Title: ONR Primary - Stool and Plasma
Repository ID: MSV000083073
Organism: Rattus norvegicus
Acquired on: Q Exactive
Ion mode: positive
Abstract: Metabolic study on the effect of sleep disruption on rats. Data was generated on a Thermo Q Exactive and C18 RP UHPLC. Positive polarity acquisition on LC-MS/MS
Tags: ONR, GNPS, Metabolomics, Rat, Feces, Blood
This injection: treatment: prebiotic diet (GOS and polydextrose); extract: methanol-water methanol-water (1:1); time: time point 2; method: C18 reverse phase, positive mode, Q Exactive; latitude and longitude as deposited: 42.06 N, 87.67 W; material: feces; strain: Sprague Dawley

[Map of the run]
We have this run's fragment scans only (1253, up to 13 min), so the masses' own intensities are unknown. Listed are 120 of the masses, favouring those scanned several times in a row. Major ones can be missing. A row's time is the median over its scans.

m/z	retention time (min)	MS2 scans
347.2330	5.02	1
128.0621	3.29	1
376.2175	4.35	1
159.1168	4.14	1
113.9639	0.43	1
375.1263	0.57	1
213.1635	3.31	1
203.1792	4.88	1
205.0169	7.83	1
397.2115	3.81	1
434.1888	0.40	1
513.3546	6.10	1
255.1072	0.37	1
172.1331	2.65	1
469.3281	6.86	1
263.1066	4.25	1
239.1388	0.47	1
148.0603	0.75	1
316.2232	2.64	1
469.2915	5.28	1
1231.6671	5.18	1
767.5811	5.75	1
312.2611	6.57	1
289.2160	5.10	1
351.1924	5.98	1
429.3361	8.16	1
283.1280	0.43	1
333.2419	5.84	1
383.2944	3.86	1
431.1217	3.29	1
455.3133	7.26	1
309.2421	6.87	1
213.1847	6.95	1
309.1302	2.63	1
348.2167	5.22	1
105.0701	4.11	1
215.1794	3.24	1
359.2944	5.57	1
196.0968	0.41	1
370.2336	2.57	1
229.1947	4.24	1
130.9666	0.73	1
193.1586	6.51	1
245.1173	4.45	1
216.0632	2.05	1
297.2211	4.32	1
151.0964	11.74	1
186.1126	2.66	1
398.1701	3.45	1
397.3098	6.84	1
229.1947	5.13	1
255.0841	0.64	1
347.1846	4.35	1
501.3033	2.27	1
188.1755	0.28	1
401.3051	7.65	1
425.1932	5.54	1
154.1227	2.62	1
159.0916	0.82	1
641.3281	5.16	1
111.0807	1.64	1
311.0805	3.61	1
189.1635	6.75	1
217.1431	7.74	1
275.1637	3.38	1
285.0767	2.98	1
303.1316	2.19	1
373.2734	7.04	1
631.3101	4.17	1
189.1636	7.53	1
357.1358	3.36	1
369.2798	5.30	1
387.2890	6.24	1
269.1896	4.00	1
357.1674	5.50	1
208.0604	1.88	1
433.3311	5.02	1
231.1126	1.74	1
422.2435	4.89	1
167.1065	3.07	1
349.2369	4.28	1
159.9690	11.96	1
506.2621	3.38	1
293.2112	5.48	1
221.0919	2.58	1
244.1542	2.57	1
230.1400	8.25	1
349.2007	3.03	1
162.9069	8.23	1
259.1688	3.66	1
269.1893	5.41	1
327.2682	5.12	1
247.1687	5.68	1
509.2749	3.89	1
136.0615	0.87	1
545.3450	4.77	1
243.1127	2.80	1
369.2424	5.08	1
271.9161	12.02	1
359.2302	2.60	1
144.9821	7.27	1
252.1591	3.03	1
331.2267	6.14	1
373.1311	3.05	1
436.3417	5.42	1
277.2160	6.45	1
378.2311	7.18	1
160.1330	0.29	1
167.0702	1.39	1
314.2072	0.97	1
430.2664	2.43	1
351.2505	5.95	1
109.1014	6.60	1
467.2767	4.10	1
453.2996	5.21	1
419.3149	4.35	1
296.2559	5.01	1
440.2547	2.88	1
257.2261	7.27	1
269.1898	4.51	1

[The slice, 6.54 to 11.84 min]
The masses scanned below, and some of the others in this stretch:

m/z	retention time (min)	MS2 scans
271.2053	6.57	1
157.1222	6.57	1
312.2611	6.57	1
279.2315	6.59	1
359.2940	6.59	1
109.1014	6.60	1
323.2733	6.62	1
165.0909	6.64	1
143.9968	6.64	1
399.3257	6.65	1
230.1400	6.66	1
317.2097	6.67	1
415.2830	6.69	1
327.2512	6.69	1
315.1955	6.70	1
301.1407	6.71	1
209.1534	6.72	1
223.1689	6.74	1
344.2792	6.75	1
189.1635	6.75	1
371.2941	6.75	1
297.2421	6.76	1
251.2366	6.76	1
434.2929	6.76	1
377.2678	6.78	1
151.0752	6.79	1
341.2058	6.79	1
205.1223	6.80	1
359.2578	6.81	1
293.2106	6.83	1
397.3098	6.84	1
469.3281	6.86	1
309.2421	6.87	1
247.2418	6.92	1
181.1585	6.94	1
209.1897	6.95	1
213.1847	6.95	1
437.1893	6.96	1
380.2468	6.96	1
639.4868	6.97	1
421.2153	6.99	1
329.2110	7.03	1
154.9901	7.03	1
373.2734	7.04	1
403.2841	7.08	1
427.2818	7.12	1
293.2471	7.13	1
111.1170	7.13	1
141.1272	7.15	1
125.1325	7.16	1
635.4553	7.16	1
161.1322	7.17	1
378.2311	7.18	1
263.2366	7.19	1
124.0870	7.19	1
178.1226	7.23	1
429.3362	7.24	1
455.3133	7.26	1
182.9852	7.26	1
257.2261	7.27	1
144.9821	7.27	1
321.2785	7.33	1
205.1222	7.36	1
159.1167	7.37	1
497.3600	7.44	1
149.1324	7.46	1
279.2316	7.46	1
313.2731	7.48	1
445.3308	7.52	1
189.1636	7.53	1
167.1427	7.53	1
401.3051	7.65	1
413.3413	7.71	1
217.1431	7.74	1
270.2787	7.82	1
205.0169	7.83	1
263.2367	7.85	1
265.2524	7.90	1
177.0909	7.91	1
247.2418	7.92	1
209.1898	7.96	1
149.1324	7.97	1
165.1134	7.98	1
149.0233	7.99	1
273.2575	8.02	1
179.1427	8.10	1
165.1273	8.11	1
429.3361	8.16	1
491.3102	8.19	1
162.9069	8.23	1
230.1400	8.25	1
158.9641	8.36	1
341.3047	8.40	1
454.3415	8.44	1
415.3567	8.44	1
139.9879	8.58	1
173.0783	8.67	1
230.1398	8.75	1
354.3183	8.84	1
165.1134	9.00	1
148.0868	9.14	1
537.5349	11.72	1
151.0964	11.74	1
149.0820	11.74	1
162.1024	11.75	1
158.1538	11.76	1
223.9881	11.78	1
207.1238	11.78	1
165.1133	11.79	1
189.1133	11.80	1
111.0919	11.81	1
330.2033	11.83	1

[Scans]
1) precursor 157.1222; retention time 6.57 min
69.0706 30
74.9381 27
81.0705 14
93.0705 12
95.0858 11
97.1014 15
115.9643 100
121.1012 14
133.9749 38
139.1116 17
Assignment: Ion formula C9H17O2+; adduct and structure open. This scan alone may not settle the call. Much of the strong signal is not assigned to this ion.

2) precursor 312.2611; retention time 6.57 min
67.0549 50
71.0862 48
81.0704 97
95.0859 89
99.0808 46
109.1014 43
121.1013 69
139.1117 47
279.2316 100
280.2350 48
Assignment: Tentatively the lipid FA 18:2;O methyl ester (C19H34O3, [M+H]+). The selected precursor is its M+1 isotope peak.

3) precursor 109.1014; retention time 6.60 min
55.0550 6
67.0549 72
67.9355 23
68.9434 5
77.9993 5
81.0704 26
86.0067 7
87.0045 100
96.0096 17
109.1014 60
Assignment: Ion formula C8H13+; adduct and structure open.

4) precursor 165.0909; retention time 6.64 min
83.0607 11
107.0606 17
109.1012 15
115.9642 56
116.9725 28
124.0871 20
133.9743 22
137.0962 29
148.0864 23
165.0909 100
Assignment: Ion C10H13O2+, likely [M+H]+ of C10H12O2; structure open.

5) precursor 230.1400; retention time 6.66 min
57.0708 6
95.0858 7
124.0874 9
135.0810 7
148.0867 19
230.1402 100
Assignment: Best ion formula, uncertain: C12H16N5+.
Assigned peaks:
57.0708 = C4H9+
95.0858 = C7H11+
124.0874 = C6H10N3+
148.0867 = C8H10N3+ (C4H6N2 lost)
230.1402 = C12H16N5+ precursor

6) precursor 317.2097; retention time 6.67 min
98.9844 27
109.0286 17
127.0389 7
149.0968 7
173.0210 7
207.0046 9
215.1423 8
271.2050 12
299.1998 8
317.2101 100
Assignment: Best ion formula, uncertain: C20H29O3+. This scan alone may not settle the call.
Assigned peaks:
109.0286 = C6H5O2+
127.0389 = C6H7O3+
149.0968 = C10H13O+
215.1423 = C15H19O+
271.2050 = C19H27O+ (CH2O2 lost)
317.2101 = C20H29O3+ precursor

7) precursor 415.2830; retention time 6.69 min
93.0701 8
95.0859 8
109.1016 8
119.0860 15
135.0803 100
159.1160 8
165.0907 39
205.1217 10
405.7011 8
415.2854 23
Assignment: Best ion formula, uncertain: C26H39O4+. This scan alone may not settle the call.
Assigned peaks:
93.0701 = C7H9+
95.0859 = C7H11+
109.1016 = C8H13+
119.0860 = C9H11+
135.0803 = C9H11O+
159.1160 = C12H15+
165.0907 = C10H13O2+
205.1217 = C13H17O2+
415.2854 = C26H39O4+ precursor
Chance of each structure for C26H38O4 [M+H]+:
11'-Carboxy-alpha-tocotrienol, CC(=CCCC1(C)CCc2c(C)c(O)c(C)c(C)c2O1)CCC=C(C)CCC(=O)O 18%
COC(=O)C1=C(C)C(C)(CC=C(C)CCC=C(C)CCC=C(C)C)C(=O)C(C)=C1O 5%
something else 77%

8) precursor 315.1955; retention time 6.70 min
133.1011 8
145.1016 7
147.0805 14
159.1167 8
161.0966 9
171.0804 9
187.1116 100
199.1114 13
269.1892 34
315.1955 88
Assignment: Tentatively CC(C)c1ccc2c(c1)C(=O)CC1C(C)(C(=O)O)CCCC21C or a related isomer (C20H26O3, [M+H]+). Class: Prenol lipids.
Assigned peaks:
133.1011 = C10H13+
145.1016 = C11H13+
147.0805 = C10H11O+
159.1167 = C12H15+
161.0966 = C11H13O+
171.0804 = C12H11O+
187.1116 = C13H15O+
199.1114 = C14H15O+
315.1955 = C20H27O3+ precursor
Chance of each structure for C20H26O3 [M+H]+:
CC(C)c1ccc2c(c1)C(=O)CC1C(C)(C(=O)O)CCCC21C 36%
CC(C)c1ccc2c(c1)C(=O)CC1C(C)(OC=O)CCCC21C 8%
12-Oxograndiflorenic acid, C=C1CC23CCC4C(C)(C(=O)O)CCCC4(C)C2=CC(=O)C1C3 6%
CC(C)c1ccc2c(c1)CC(=O)C1C(C)(C(=O)O)CCCC21C 5%
CC(C)c1ccc2c(c1)C(=O)CC1(C)C(C(=O)O)CCCC21C 4%
something else 41%

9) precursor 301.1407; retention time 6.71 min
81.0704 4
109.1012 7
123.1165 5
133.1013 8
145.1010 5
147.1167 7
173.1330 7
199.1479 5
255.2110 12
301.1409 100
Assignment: Ion C16H22NaO4+, likely [M+Na]+ of C16H22O4; structure open.
Assigned peaks:
81.0704 = C6H9+
109.1012 = C8H13+
123.1165 = C9H15+
133.1013 = C10H13+
145.1010 = C11H13+
147.1167 = C11H15+
173.1330 = C13H17+
199.1479 = C15H19+
301.1409 = C16H22NaO4+ precursor
Chance of each structure for C16H22O4 [M+Na]+:
Dibutyl phthalate, CCCCOC(=O)c1ccccc1C(=O)OCCCC 22%
Diisobutyl phthalate, CC(C)COC(=O)c1ccccc1C(=O)OCC(C)C 8%
Dibutyl terephthalate, CCCCOC(=O)c1ccc(C(=O)OCCCC)cc1 6%
something else 64%

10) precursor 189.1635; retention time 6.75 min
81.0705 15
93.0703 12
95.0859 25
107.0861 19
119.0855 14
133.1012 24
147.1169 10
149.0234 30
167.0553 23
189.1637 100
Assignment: Ion formula C14H21+; adduct and structure open.
Assigned peaks:
81.0705 = C6H9+
93.0703 = C7H9+ (C7H12 lost)
95.0859 = C7H11+ (C7H10 lost)
107.0861 = C8H11+ (C6H10 lost)
119.0855 = C9H11+ (C5H10 lost)
133.1012 = C10H13+ (C4H8 lost)
147.1169 = C11H15+ (C3H6 lost)
189.1637 = C14H21+ precursor

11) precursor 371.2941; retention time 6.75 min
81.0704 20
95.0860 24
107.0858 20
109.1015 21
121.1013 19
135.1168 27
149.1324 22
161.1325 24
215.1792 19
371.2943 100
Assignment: [M+H-2H2O]+ of C25H42O4; probably Methyl Deoxycholate, COC(=O)CCC(C)C1CCC2C3CCC4CC(O)CCC4(C)C3CC(O)C12C or a near isomer. Class: Steroids and steroid derivatives.
Assigned peaks:
81.0704 = C6H9+
95.0860 = C7H11+
107.0858 = C8H11+
109.1015 = C8H13+
121.1013 = C9H13+
135.1168 = C10H15+
149.1324 = C11H17+
161.1325 = C12H17+
215.1792 = C16H23+
371.2943 = C25H39O2+ precursor
Chance of each structure:
Methyl Deoxycholate, COC(=O)CCC(C)C1CCC2C3CCC4CC(O)CCC4(C)C3CC(O)C12C as [M+H-2H2O]+ 24%
COC(=O)CCC(C)C1CCC2C3C(O)CC4CC(O)CCC4(C)C3CCC12C as [M+H-2H2O]+ 6%
COC(=O)CCC(C)C1CCC2C3CCC4C=CCCC4(C)C3CC(O)C12C as [M+H-H2O]+ 5%
COC(=O)CCC(C)C1CCC2C3CCC4CC(O)CCC4(C)C3C(O)CC12C as [M+H-2H2O]+ 5%
CC(CCC(=O)O)C1(C)CCC2C3C(O)CC4CC(O)CCC4(C)C3CCC21C as [M+H-2H2O]+ 3%
something else 57%

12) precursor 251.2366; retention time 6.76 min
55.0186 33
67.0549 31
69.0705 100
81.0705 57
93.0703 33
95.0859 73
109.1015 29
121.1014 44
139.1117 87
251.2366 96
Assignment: Ion formula C17H31O+; adduct and structure open.
Assigned peaks:
55.0186 = C3H3O+
67.0549 = C5H7+
69.0705 = C5H9+
81.0705 = C6H9+
93.0703 = C7H9+
95.0859 = C7H11+
109.1015 = C8H13+
121.1014 = C9H13+
139.1117 = C9H15O+
251.2366 = C17H31O+ precursor

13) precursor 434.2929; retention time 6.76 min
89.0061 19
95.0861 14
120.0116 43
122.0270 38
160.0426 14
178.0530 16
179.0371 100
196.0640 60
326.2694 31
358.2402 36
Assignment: Tentatively CCCCCCCCCCCCCCCC(=O)NC(CSCC(O)CO)C(=O)O or a related isomer (C22H43NO5S, [M+H]+). Class: Carboxylic acids and derivatives.
Assigned peaks:
89.0061 = C3H5OS+
95.0861 = C7H11+
120.0116 = C3H6NO2S+
122.0270 = C3H8NO2S+
160.0426 = C6H10NO2S+
178.0530 = C6H12NO3S+
179.0371 = C6H11O4S+
196.0640 = C6H14NO4S+
326.2694 = C19H36NO3+

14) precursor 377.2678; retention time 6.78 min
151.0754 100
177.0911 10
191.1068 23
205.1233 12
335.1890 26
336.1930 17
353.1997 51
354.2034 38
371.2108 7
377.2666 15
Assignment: Tentatively 9'-Carboxy-gamma-chromanol, Cc1c(O)cc2c(c1C)OC(C)(CCCC(C)CCCC(C)C(=O)O)CC2 (C23H36O4, [M+H]+). Class: Benzopyrans. This scan alone may not settle the call.
Assigned peaks:
151.0754 = C9H11O2+
177.0911 = C11H13O2+
191.1068 = C12H15O2+
205.1233 = C13H17O2+
377.2666 = C23H37O4+ precursor
Chance of each structure for C23H36O4 [M+H]+:
9'-Carboxy-gamma-chromanol, Cc1c(O)cc2c(c1C)OC(C)(CCCC(C)CCCC(C)C(=O)O)CC2 64%
something else 36%

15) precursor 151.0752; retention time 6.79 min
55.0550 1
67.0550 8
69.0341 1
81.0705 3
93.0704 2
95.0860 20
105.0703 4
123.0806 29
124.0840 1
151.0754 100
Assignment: Ion C9H11O2+, likely [M+H]+ of C9H10O2; structure open.
Assigned peaks:
67.0550 = C5H7+ (C4H4O2 lost)
81.0705 = C6H9+ (C3H2O2 lost)
93.0704 = C7H9+ (C2H2O2 lost)
95.0860 = C7H11+ (C2O2 lost)
105.0703 = C8H9+ (CH2O2 lost)
123.0806 = C8H11O+ (CO lost)
151.0754 = C9H11O2+ precursor
Chance of each structure for C9H10O2 [M+H]+:
2-Ethyl-4-(2-furanyl)-2-propenal, CCC(C=O)=Cc1ccco1 12%
2-methyl-3-(3-methylfuran-2-yl)prop-2-enal, CC(C=O)=Cc1occc1C 6%
something else 82%

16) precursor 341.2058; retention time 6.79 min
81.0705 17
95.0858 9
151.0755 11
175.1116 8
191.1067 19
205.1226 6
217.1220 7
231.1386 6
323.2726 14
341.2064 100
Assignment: Small ions: 151.0755 C9H11O2+, 95.0858 C7H11+, 81.0705 C6H9+.

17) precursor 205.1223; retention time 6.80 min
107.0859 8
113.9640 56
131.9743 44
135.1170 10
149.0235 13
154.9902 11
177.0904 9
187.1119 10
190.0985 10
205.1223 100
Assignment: Reads as inorganic or metal-containing ion.

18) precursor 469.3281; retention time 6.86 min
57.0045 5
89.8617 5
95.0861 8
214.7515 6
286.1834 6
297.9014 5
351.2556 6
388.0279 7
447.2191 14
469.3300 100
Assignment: Best ion formula, uncertain: C28H46NaO4+. This ion alone may not settle the call.

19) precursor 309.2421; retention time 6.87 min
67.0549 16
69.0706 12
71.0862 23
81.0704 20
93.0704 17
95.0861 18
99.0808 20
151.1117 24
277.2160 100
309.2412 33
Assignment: Probably FA 18:3;O methyl ester, C19H32O3, as [M+H]+.
Assigned peaks:
67.0549 = C5H7+
69.0706 = C5H9+
71.0862 = C5H11+
81.0704 = C6H9+
93.0704 = C7H9+
95.0861 = C7H11+
99.0808 = C6H11O+
151.1117 = C10H15O+
277.2160 = C18H29O2+ (CH4O lost)
309.2412 = C19H33O3+ precursor

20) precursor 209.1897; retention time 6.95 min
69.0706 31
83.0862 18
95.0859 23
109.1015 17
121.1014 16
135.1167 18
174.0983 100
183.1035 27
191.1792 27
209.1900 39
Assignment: Ion formula C14H25O+; adduct and structure open.
Assigned peaks:
69.0706 = C5H9+
83.0862 = C6H11+
95.0859 = C7H11+
109.1015 = C8H13+
121.1014 = C9H13+ (C5H12O lost)
135.1167 = C10H15+ (C4H10O lost)
191.1792 = C14H23+ (H2O lost)
209.1900 = C14H25O+ precursor

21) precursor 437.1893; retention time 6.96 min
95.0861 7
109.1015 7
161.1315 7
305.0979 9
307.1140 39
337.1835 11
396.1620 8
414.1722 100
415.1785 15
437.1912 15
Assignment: Small ions: 109.1015 C8H13+, 95.0861 C7H11+.

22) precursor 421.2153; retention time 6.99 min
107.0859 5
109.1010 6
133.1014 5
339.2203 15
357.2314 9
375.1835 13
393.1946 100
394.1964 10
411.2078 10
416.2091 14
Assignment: Small ions: 133.1014 C10H13+, 109.1010 C8H13+, 107.0859 C8H11+.

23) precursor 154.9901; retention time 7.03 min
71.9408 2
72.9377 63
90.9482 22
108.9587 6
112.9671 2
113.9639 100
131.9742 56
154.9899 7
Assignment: Reads as inorganic or metal-containing ion.

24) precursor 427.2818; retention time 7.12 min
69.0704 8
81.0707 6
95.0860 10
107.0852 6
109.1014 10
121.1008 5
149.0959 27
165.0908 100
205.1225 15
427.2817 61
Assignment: Ranked ion formulas (unconfirmed): C20H44O7P+ 0.35; C25H40NaO4+ 0.13. Small ions: 149.0959 C10H13O+, 121.1008 C9H13+, 109.1014 C8H13+, 107.0852 C8H11+, 95.0860 C7H11+, 69.0704 C5H9+.

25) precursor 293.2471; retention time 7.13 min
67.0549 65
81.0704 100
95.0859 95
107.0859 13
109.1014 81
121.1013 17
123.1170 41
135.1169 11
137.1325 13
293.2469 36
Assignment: Tentatively the lipid FA 18:3 methyl ester (C19H32O2, [M+H]+).
Assigned peaks:
67.0549 = C5H7+
81.0704 = C6H9+
95.0859 = C7H11+
107.0859 = C8H11+
109.1014 = C8H13+
121.1013 = C9H13+
123.1170 = C9H15+
135.1169 = C10H15+
137.1325 = C10H17+
293.2469 = C19H33O2+ precursor

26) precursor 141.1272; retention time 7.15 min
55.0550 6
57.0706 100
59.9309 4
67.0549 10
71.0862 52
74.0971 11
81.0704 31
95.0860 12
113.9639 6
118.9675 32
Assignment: Ion formula C9H17O+; adduct and structure open.
Assigned peaks:
55.0550 = C4H7+ (C5H10O lost)
57.0706 = C4H9+ (C5H8O lost)
67.0549 = C5H7+ (C4H10O lost)
71.0862 = C5H11+ (C4H6O lost)
81.0704 = C6H9+ (C3H8O lost)
95.0860 = C7H11+ (C2H6O lost)

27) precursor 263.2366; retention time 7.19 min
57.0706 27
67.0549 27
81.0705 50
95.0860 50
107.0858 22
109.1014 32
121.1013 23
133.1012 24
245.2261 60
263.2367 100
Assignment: Ion formula C18H31O+; adduct and structure open. Class: Fatty Acyls.
Assigned peaks:
57.0706 = C4H9+
67.0549 = C5H7+
81.0705 = C6H9+
95.0860 = C7H11+
107.0858 = C8H11+
109.1014 = C8H13+
121.1013 = C9H13+
133.1012 = C10H13+
245.2261 = C18H29+ (H2O lost)
263.2367 = C18H31O+ precursor

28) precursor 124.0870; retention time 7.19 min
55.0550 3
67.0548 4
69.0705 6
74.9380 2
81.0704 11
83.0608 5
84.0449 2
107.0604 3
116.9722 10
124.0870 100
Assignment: Ion formula C6H10N3+; adduct and structure open.

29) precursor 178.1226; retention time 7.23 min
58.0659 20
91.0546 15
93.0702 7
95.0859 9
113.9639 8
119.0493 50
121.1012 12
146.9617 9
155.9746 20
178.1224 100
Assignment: Ion C11H16NO+, likely [M]+ of C11H16NO; structure open.
Assigned peaks:
58.0659 = C3H8N+
91.0546 = C7H7+ (C4H9NO lost)
93.0702 = C7H9+ (C4H7NO lost)
95.0859 = C7H11+ (C4H5NO lost)
119.0493 = C8H7O+ (C3H9N lost)
121.1012 = C9H13+ (C2H3NO lost)
178.1224 = C11H16NO+ precursor
Chance of each structure for C11H16NO [M]+:
(2-formylphenyl)methyl-trimethylazanium, C[N+](C)(C)Cc1ccccc1C=O 35%
trimethyl(phenacyl)azanium, C[N+](C)(C)CC(=O)c1ccccc1 14%
(3-formylphenyl)methyl-trimethylazanium, C[N+](C)(C)Cc1cccc(C=O)c1 12%
(4-formylphenyl)methyl-trimethylazanium, C[N+](C)(C)Cc1ccc(C=O)cc1 10%
something else 29%

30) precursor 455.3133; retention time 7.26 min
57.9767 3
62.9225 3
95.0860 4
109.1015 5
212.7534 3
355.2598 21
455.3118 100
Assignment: Best ion formula, uncertain: C27H44NaO4+. This scan alone may not settle the call.

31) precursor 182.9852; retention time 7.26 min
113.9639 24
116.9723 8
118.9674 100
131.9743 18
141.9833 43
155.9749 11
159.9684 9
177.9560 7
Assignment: Reads as inorganic or metal-containing ion.

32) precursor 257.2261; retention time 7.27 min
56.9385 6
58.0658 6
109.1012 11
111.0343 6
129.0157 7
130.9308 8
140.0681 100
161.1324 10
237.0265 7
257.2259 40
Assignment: Ion formula C19H29+; adduct and structure open. This scan alone may not settle the call. Much of the strong signal is not assigned to this ion.

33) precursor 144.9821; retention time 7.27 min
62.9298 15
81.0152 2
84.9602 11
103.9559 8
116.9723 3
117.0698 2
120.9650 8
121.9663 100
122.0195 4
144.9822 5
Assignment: Reads as inorganic or metal-containing ion.

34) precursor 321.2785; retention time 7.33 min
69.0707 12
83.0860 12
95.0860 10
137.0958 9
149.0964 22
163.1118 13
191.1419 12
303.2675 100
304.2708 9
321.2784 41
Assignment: Ion C21H37O2+, likely [M+H]+ of C21H36O2; structure open.

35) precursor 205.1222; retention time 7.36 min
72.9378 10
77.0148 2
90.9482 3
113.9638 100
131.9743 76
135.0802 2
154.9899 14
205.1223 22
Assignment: Reads as inorganic or metal-containing ion.

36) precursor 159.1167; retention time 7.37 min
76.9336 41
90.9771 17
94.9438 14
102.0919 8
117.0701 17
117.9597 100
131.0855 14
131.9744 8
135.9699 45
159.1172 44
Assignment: Ion formula C12H15+; adduct and structure open. This scan alone may not settle the call. Much of the strong signal is not assigned to this ion.

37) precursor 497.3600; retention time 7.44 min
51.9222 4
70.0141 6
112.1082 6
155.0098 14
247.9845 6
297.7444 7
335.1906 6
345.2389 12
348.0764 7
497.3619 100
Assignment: Ion formula C30H50NaO4+; adduct and structure open. This scan alone may not settle the call.

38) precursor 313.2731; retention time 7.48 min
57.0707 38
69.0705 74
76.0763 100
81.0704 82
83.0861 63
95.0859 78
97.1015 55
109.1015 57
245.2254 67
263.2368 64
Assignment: Ion formula C19H37O3+; adduct and structure open. Class: Fatty Acyls.
Assigned peaks:
57.0707 = C4H9+
69.0705 = C5H9+
81.0704 = C6H9+
83.0861 = C6H11+
95.0859 = C7H11+
97.1015 = C7H13+
109.1015 = C8H13+
263.2368 = C18H31O+

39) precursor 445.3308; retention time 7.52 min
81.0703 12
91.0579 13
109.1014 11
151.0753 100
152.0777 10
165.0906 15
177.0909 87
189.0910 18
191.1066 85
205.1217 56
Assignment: Ion formula C28H45O4+; adduct and structure open. Class: Prenol lipids.
Assigned peaks:
81.0703 = C6H9+
109.1014 = C8H13+
151.0753 = C9H11O2+
165.0906 = C10H13O2+
177.0909 = C11H13O2+
189.0910 = C12H13O2+
191.1066 = C12H15O2+
205.1217 = C13H17O2+

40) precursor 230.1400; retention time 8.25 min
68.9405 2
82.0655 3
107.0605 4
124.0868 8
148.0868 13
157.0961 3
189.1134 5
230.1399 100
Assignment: Ion formula C12H16N5+; adduct and structure open. Class: Diazines.
Assigned peaks:
82.0655 = C5H8N+
107.0605 = C6H7N2+
124.0868 = C6H10N3+
148.0868 = C8H10N3+ (C4H6N2 lost)
189.1134 = C10H13N4+ (C2H3N lost)
230.1399 = C12H16N5+ precursor

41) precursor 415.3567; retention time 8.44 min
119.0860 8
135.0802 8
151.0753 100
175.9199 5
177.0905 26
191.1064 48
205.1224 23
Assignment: Best ion formula, uncertain: C28H47O2+. Class: Prenol lipids.
Assigned peaks:
119.0860 = C9H11+
135.0802 = C9H11O+
151.0753 = C9H11O2+
177.0905 = C11H13O2+
191.1064 = C12H15O2+
205.1224 = C13H17O2+

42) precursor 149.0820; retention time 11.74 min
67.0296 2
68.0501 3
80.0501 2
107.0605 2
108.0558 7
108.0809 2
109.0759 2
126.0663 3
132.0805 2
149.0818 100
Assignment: Ion formula C7H9N4+; adduct and structure open.
Assigned peaks:
67.0296 = C3H3N2+ (C4H6N2 lost)
68.0501 = C4H6N+ (C3H3N3 lost)
80.0501 = C5H6N+ (C2H3N3 lost)
107.0605 = C6H7N2+ (CH2N2 lost)
108.0558 = C5H6N3+ (C2H3N lost)
109.0759 = C6H9N2+ (CN2 lost)
149.0818 = C7H9N4+ precursor

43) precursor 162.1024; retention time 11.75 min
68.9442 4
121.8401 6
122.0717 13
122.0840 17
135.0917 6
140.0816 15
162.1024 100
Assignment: Ion formula C9H12N3+; adduct and structure open.
Assigned peaks:
122.0717 = C6H8N3+ (C3H4 lost)
122.0840 = C7H10N2+•
135.0917 = C8H11N2+ (HCN lost)
162.1024 = C9H12N3+ precursor

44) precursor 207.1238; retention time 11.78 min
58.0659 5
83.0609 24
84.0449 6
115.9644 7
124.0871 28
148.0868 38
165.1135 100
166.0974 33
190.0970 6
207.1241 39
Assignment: Ion formula C10H15N4O+; adduct and structure open.
Assigned peaks:
58.0659 = C3H8N+
83.0609 = C4H7N2+
84.0449 = C4H6NO+
124.0871 = C6H10N3+ (C4H5NO lost)
148.0868 = C8H10N3+ (C2H5NO lost)
165.1135 = C8H13N4+ (C2H2O lost)
166.0974 = C8H12N3O+ (C2H3N lost)
190.0970 = C10H12N3O+ (NH3 lost)
207.1241 = C10H15N4O+ precursor

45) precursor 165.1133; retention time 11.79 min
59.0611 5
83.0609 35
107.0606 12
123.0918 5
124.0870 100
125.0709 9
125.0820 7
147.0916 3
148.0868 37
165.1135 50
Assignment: Ion formula C8H13N4+; adduct and structure open.
Assigned peaks:
59.0611 = C2H7N2+
83.0609 = C4H7N2+ (C4H6N2 lost)
107.0606 = C6H7N2+ (C2H6N2 lost)
123.0918 = C7H11N2+ (CH2N2 lost)
124.0870 = C6H10N3+ (C2H3N lost)
125.0820 = C5H9N4+ (C3H4 lost)
148.0868 = C8H10N3+ (NH3 lost)
165.1135 = C8H13N4+ precursor

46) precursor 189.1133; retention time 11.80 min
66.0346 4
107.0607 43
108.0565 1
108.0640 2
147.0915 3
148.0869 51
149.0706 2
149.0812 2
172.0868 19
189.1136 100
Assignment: Ion formula C10H13N4+; adduct and structure open.
Assigned peaks:
66.0346 = C4H4N+
107.0607 = C6H7N2+ (C4H6N2 lost)
147.0915 = C9H11N2+ (CH2N2 lost)
148.0869 = C8H10N3+ (C2H3N lost)
172.0868 = C10H10N3+ (NH3 lost)
189.1136 = C10H13N4+ precursor

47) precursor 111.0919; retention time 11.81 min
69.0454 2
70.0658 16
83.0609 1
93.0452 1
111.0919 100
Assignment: Ion formula C6H11N2+; adduct and structure open.
Assigned peaks:
69.0454 = C3H5N2+ (C3H6 lost)
70.0658 = C4H8N+ (C2H3N lost)
83.0609 = C4H7N2+ (C2H4 lost)
111.0919 = C6H11N2+ precursor

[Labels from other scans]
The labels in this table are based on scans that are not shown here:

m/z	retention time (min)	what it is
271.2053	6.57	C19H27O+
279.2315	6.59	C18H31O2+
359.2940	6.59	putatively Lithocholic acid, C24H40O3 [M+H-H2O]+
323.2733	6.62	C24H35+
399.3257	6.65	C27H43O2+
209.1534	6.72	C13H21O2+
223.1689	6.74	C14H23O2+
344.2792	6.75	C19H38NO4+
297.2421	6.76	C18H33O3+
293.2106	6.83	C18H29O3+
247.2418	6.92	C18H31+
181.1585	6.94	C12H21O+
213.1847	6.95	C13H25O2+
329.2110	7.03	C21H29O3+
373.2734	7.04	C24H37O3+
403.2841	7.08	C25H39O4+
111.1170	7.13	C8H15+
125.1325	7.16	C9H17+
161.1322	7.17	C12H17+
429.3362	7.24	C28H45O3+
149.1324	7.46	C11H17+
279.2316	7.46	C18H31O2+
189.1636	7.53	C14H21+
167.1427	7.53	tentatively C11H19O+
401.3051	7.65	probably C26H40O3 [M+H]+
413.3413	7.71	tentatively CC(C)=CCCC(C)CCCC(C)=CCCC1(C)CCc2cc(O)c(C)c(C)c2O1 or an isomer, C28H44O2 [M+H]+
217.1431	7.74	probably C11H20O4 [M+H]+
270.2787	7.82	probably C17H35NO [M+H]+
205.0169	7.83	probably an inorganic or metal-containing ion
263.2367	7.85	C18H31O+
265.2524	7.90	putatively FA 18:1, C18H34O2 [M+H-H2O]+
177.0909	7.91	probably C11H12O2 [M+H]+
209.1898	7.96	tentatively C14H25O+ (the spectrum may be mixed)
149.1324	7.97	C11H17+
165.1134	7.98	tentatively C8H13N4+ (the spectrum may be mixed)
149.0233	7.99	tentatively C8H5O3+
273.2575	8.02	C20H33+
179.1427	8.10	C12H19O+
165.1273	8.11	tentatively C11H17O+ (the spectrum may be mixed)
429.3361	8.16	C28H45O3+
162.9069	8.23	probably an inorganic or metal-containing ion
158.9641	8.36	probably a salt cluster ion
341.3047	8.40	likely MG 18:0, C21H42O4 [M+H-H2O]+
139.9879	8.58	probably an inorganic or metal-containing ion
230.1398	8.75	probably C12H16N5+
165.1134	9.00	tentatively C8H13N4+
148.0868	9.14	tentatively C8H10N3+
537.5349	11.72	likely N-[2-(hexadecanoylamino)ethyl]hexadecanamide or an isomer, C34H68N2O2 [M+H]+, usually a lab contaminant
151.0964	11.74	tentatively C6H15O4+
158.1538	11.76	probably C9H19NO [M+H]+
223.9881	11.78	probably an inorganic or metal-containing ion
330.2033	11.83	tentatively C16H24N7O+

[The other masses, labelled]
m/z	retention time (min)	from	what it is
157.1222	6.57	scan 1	probably C9H17O2+ (the spectrum may be mixed)
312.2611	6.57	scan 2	perhaps an isotope peak of C19H35O3+
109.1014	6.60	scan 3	probably C8H13+
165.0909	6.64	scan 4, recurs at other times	probably C10H12O2 [M+H]+ (perhaps background, or a peak's tail)
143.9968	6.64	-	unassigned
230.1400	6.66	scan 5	tentatively C12H16N5+
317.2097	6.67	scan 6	tentatively C20H29O3+
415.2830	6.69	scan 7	tentatively C26H39O4+
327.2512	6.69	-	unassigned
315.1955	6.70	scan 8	tentatively CC(C)c1ccc2c(c1)C(=O)CC1C(C)(C(=O)O)CCCC21C or an isomer, C20H26O3 [M+H]+
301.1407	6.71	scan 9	probably C16H22O4 [M+Na]+
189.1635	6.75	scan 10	C14H21+
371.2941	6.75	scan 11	likely Methyl Deoxycholate or an isomer, C25H42O4 [M+H-2H2O]+
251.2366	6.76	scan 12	C17H31O+
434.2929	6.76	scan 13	tentatively CCCCCCCCCCCCCCCC(=O)NC(CSCC(O)CO)C(=O)O or an isomer, C22H43NO5S [M+H]+
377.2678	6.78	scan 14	tentatively 9'-Carboxy-gamma-chromanol, C23H36O4 [M+H]+
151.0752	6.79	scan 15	probably C9H10O2 [M+H]+
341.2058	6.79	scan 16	unassigned
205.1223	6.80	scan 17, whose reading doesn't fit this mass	unassigned
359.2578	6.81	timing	probably [M+H-H2O]+ of the molecule that gives 377.2678 (tentatively 9'-Carboxy-gamma-chromanol)
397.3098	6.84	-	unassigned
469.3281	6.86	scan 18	tentatively C28H46NaO4+
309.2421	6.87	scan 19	likely FA 18:3;O methyl ester, C19H32O3 [M+H]+
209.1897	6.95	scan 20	C14H25O+
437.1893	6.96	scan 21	unassigned
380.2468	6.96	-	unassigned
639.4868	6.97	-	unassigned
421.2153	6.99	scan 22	unassigned
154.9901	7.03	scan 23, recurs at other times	probably an inorganic or metal-containing ion (perhaps background, or a peak's tail)
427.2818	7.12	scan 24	unassigned
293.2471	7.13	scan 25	tentatively FA 18:3 methyl ester, C19H32O2 [M+H]+
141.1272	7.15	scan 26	C9H17O+
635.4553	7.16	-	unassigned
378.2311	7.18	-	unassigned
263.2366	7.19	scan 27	C18H31O+
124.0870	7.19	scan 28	probably C6H10N3+
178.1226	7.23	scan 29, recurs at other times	probably C11H16NO [M]+ (perhaps background, or a peak's tail)
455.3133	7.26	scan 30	tentatively C27H44NaO4+
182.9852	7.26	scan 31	probably an inorganic or metal-containing ion
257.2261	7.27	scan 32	probably C19H29+ (the spectrum may be mixed)
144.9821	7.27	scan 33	probably an inorganic or metal-containing ion
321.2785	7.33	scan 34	probably C21H36O2 [M+H]+
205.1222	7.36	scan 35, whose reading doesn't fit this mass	unassigned
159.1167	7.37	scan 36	probably C12H15+ (the spectrum may be mixed)
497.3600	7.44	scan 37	probably C30H50NaO4+
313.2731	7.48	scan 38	C19H37O3+
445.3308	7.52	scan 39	C28H45O4+
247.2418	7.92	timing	probably [M+H-2H2O]+ of the molecule that gives 265.2524 (putatively FA 18:1)
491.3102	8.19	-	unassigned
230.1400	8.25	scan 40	C12H16N5+
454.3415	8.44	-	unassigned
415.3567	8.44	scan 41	tentatively C28H47O2+
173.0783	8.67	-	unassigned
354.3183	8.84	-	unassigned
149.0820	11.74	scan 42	C7H9N4+
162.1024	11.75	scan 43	C9H12N3+
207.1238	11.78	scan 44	C10H15N4O+
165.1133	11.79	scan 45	C8H13N4+
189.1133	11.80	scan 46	C10H13N4+
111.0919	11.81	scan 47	C6H11N2+

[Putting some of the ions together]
- At 6.78 min, 2 masses probably come from one molecule, tentatively 9'-Carboxy-gamma-chromanol (C23H36O4): 377.2678 [M+H]+ and 359.2578 [M+H-H2O]+.
- At 7.90 min, 2 masses probably come from one molecule, putatively FA 18:1 (C18H34O2): 265.2524 [M+H-H2O]+ and 247.2418 [M+H-2H2O]+.